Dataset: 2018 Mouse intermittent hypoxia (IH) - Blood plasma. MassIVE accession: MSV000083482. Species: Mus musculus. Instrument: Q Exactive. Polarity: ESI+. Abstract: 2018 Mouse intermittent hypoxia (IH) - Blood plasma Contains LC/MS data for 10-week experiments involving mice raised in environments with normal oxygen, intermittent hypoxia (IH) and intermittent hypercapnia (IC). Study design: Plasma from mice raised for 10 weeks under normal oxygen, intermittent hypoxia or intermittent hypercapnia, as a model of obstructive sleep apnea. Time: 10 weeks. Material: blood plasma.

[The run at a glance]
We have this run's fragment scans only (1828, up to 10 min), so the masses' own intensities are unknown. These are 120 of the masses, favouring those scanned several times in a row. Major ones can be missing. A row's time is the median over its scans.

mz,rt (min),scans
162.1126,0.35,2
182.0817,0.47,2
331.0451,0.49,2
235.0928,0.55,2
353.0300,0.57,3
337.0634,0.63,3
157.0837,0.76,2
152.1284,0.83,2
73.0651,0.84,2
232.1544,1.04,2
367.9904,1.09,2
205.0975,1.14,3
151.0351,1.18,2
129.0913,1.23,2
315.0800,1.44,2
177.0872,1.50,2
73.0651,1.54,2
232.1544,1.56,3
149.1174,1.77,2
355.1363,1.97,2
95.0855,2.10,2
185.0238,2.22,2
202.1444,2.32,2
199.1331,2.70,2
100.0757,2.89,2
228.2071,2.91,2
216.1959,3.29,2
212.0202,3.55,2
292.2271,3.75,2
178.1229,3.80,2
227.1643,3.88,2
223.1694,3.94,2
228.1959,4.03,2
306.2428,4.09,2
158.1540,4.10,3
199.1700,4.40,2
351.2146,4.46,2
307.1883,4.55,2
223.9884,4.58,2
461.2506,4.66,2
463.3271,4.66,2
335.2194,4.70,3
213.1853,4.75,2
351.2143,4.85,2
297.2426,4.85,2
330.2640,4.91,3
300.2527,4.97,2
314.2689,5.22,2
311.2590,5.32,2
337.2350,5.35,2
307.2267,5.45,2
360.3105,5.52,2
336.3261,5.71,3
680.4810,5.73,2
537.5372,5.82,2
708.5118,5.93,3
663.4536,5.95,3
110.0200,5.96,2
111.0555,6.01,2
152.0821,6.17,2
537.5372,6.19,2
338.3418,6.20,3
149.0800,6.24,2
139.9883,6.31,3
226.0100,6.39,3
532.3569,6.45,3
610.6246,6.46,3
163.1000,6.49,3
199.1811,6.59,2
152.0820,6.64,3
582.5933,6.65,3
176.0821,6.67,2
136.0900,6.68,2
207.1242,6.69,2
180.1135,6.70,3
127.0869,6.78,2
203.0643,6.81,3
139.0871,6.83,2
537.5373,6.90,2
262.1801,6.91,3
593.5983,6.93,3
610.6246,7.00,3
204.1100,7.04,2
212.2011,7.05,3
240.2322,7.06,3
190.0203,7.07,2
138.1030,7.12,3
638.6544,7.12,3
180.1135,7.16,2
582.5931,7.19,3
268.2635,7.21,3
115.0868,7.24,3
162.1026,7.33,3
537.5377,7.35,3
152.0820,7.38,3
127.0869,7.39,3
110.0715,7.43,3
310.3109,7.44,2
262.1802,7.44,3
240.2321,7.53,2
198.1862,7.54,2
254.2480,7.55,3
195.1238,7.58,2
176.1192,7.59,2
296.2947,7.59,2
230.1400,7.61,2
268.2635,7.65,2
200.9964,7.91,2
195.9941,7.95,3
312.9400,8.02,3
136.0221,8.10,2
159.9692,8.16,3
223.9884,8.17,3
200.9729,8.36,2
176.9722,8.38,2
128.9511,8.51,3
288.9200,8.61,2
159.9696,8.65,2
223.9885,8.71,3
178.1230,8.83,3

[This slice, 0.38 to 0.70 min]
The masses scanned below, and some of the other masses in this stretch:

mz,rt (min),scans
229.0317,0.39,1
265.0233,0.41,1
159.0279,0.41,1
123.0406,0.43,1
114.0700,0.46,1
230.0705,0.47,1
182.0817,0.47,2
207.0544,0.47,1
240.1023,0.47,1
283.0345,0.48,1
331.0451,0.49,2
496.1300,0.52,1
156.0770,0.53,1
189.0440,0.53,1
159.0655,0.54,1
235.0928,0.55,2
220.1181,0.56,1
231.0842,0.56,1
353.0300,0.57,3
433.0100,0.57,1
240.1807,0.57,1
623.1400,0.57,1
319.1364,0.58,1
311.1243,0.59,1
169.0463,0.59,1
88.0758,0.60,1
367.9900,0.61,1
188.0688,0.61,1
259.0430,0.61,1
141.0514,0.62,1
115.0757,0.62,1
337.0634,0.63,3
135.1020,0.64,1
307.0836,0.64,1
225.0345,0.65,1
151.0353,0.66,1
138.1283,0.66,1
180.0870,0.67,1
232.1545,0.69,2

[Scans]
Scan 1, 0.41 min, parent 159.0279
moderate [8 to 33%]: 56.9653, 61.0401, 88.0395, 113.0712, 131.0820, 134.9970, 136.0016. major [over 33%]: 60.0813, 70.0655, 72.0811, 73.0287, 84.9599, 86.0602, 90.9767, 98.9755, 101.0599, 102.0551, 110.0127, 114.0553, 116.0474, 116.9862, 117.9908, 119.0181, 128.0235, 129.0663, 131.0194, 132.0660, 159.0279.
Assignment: Neutral losses: C3H2O3 to 73.0287. Fragments with one fitting formula: 73.0287 C3H5O2+.

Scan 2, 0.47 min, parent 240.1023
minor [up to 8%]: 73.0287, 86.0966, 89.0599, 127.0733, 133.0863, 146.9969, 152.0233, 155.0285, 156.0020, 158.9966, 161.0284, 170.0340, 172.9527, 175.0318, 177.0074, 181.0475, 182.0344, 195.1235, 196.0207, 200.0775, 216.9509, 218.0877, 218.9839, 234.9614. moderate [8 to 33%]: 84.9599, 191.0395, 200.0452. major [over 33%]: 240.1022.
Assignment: Fragments with one fitting formula: 133.0863 C6H13O3+, 89.0599 C4H9O2+, 86.0966 C5H12N+, 73.0287 C3H5O2+.

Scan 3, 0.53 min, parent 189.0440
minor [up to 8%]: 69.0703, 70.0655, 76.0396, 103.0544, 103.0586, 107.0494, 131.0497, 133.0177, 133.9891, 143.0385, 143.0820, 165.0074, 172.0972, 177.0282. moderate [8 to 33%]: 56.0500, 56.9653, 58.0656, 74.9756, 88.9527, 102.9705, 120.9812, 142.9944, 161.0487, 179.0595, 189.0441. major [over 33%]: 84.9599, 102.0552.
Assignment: Neutral losses: CO to 161.0487, C5H8 to 120.9812. Fragments with one fitting formula: 102.0552 C4H8NO2+, 76.0396 C2H6NO2+, 69.0703 C5H9+, 58.0656 C3H8N+, 56.0500 C3H6N+.

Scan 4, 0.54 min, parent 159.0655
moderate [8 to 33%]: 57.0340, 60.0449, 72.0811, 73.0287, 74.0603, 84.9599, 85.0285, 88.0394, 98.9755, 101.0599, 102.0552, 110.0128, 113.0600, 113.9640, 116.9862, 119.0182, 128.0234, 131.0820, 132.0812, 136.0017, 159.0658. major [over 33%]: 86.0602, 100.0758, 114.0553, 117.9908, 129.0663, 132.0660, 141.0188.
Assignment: Neutral losses: CH5N to 128.0234, CH2O2 to 113.0600. Fragments with one fitting formula: 129.0663 C5H9N2O2+, 114.0553 C5H8NO2+, 113.0600 C6H9O2+, 102.0552 C4H8NO2+, 101.0599 C5H9O2+, 88.0394 C3H6NO2+, 86.0602 C4H8NO+, 85.0285 C4H5O2+, 73.0287 C3H5O2+, 57.0340 C3H5O+.

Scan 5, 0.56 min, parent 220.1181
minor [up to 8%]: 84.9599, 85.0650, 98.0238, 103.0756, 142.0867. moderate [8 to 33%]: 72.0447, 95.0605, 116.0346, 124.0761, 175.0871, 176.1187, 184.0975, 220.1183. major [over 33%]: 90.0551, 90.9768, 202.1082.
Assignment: Likely pantothenic acid, CC(C)(CO)C(O)C(=O)NCCC(=O)O (C9H17NO5, [M+H]+).
Peaks: m/z 72.0447 C3H6NO+; m/z 85.0650 C5H9O+; m/z 90.0551 C3H8NO2+; m/z 98.0238 C4H4NO2+; m/z 103.0756 C5H11O2+ from *C(O)C(C)(C)CO; m/z 116.0346 C4H6NO3+ from *C(=O)NCCC(=O)O; m/z 124.0761 C7H10NO+; m/z 142.0867 C7H12NO2+; m/z 184.0975 C9H14NO3+; m/z 202.1082 C9H16NO4+; m/z 220.1183 precursor
Candidates for C9H17NO5 [M+H]+, with the chance of each: pantothenic acid, CC(C)(CO)C(O)C(=O)NCCC(=O)O: 83%; something else: 17%

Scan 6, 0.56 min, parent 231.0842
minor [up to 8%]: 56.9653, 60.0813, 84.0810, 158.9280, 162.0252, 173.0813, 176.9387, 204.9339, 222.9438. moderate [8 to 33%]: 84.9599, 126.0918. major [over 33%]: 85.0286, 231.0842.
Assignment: Fragments with one fitting formula: 126.0918 C7H12NO+, 84.0810 C5H10N+, 60.0813 C3H10N+.

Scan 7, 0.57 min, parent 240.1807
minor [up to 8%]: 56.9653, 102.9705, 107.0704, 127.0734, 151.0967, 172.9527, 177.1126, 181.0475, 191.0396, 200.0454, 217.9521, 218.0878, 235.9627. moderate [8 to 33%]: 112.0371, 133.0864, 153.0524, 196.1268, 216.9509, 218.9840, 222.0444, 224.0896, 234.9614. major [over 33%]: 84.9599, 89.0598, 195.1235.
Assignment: Likely formula C10H22O5 ([M+NH4]+, ion C10H26NO5+).

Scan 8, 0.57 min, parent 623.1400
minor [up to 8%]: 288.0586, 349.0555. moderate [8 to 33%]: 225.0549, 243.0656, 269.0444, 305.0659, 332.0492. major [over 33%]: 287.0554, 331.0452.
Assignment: C31H27O14+ fits the precursor's mass; [M+H]+ of C31H26O14. Structure not assigned.
Peaks: m/z 225.0549 C14H9O3+; m/z 243.0656 C14H11O4+; m/z 269.0444 C15H9O5+; m/z 287.0554 C15H11O6+; m/z 305.0659 C15H13O7+; m/z 331.0452 C16H11O8+; m/z 349.0555 C16H13O9+

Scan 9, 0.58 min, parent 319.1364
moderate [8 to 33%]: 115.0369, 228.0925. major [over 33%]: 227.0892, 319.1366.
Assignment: Likely formula C12H24O8 ([M+Na]+, ion C12H24NaO8+).
Peaks: m/z 115.0369 C3H8NaO3+; m/z 227.0892 C9H16NaO5+; m/z 319.1366 precursor

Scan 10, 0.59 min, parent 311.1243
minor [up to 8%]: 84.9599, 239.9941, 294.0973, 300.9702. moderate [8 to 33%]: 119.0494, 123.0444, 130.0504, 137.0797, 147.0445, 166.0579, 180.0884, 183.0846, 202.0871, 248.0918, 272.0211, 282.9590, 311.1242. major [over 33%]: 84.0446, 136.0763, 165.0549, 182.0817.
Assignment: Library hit: Glutamyltyrosine; C14H18N2O6; [M+H]+; NC(CCC(O)=NC(Cc1ccc(O)cc1)C(=O)O)C(=O)O.
Peaks: m/z 84.0446 C4H6NO+; m/z 119.0494 C8H7O+; m/z 123.0444 C7H7O2+; m/z 130.0504 C5H8NO3+; m/z 136.0763 C8H10NO+ tyrosine immonium; m/z 147.0445 C9H7O2+; m/z 165.0549 C9H9O3+ from *C(Cc1ccc(O)cc1)C(=O)O; m/z 182.0817 C9H12NO3+; m/z 202.0871 C12H12NO2+; m/z 248.0918 C13H14NO4+; m/z 294.0973 C14H16NO6+; m/z 311.1242 precursor

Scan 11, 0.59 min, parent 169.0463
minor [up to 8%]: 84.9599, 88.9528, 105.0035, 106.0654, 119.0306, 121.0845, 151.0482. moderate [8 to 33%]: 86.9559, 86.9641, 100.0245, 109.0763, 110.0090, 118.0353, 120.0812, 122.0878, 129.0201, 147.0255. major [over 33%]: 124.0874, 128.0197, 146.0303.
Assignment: Unknown.

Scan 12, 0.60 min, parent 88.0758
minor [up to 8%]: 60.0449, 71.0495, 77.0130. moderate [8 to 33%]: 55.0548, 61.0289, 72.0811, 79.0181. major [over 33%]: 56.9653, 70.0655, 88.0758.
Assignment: Tentative composition C4H10NO+. May be an in-source fragment. Some main peaks are unassigned, so the spectrum may be mixed.

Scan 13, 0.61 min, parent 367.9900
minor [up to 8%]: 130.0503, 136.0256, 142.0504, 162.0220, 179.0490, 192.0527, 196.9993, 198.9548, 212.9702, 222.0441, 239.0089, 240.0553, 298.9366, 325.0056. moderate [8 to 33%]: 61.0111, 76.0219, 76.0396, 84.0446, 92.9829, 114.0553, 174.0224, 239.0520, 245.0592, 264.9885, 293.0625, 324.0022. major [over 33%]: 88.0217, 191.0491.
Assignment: Probably not a sample metabolite as such: iron adduct ion, FeC9H14NO11+. This scan alone may not settle the call.

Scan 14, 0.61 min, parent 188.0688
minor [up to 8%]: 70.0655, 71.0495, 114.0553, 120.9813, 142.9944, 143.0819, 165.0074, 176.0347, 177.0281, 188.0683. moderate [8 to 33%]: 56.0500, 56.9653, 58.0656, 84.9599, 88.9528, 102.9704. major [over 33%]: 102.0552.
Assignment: Fragments with one fitting formula: 71.0495 C4H7O+, 70.0655 C4H8N+, 58.0656 C3H8N+, 56.0500 C3H6N+.

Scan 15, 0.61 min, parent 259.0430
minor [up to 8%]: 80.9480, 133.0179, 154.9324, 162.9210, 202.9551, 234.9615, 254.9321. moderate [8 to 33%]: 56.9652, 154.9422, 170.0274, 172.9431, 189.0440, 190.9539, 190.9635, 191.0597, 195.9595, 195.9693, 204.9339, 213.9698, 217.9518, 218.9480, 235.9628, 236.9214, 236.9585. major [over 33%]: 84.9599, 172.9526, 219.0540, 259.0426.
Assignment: Likely inorganic or metal-containing ion.

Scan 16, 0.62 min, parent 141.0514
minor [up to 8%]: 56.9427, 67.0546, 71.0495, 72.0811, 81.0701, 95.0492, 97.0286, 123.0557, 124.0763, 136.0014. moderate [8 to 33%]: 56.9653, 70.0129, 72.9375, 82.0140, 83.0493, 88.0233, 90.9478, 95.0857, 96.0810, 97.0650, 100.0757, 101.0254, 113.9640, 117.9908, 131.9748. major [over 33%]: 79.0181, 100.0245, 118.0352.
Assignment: Fragments with one fitting formula: 71.0495 C4H7O+.

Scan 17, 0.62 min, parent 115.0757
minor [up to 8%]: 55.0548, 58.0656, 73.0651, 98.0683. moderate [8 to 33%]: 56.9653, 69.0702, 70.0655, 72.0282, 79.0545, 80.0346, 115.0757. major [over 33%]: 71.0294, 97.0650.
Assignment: Neutral losses: H2O to 97.0650, 2 H2O to 79.0545, CH2O2 to 69.0702. Fragments with one fitting formula: 97.0650 C6H9O+, 70.0655 C4H8N+, 69.0702 C5H9+, 58.0656 C3H8N+, 55.0548 C4H7+.

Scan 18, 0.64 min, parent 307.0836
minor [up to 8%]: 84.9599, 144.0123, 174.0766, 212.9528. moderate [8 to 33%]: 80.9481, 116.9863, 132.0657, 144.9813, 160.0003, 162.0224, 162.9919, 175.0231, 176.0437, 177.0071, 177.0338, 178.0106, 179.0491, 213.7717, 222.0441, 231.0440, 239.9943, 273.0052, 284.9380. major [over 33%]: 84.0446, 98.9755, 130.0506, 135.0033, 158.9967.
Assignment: Fragments with one fitting formula: 84.0446 C4H6NO+.

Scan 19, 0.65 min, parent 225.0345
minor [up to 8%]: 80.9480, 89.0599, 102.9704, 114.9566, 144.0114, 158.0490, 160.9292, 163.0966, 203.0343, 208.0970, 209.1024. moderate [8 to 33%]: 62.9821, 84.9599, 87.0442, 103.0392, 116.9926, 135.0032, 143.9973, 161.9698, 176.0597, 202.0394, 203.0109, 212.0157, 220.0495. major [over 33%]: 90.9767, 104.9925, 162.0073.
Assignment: Formula candidates: C7H14O4PS+, score 0.18.

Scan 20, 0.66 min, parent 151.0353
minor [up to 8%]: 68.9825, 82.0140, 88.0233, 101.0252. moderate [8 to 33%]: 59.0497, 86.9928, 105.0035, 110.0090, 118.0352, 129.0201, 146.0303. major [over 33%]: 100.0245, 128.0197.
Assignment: Probably not a sample metabolite as such: magnesium adduct ion, MgC5H7N2O2+.

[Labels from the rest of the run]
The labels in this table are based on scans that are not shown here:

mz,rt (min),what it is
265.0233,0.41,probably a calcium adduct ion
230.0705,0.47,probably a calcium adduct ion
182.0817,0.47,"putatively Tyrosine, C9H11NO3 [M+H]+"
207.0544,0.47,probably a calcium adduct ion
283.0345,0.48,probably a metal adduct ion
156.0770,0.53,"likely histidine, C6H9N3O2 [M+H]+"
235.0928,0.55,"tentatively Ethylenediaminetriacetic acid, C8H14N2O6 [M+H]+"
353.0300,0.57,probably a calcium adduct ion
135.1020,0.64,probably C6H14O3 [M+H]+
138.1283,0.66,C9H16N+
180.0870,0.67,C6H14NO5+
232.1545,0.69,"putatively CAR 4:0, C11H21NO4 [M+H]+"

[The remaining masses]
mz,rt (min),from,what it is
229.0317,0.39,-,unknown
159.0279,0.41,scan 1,unknown
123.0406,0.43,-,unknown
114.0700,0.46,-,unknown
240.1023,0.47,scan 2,unknown
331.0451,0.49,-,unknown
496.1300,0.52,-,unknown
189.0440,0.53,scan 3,unknown
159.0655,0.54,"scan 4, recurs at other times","unknown (perhaps background, or a peak's tail)"
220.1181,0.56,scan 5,"likely pantothenic acid, C9H17NO5 [M+H]+"
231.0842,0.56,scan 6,unknown
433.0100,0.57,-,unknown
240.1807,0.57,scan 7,probably C10H22O5 [M+NH4]+
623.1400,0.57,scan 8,probably C31H26O14 [M+H]+
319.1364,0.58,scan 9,probably C12H24O8 [M+Na]+
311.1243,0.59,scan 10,"putatively Glutamyltyrosine, C14H18N2O6 [M+H]+"
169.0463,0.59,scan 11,unknown
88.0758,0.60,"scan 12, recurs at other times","tentatively C4H10NO+ (the spectrum may be mixed) (perhaps background, or a peak's tail)"
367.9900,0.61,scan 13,probably an iron adduct ion
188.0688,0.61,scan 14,unknown
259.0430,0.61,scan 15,probably an inorganic or metal-containing ion
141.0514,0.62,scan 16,unknown
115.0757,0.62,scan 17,unknown
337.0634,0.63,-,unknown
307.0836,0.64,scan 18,unknown
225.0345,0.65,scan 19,unknown
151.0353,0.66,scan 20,probably a magnesium adduct ion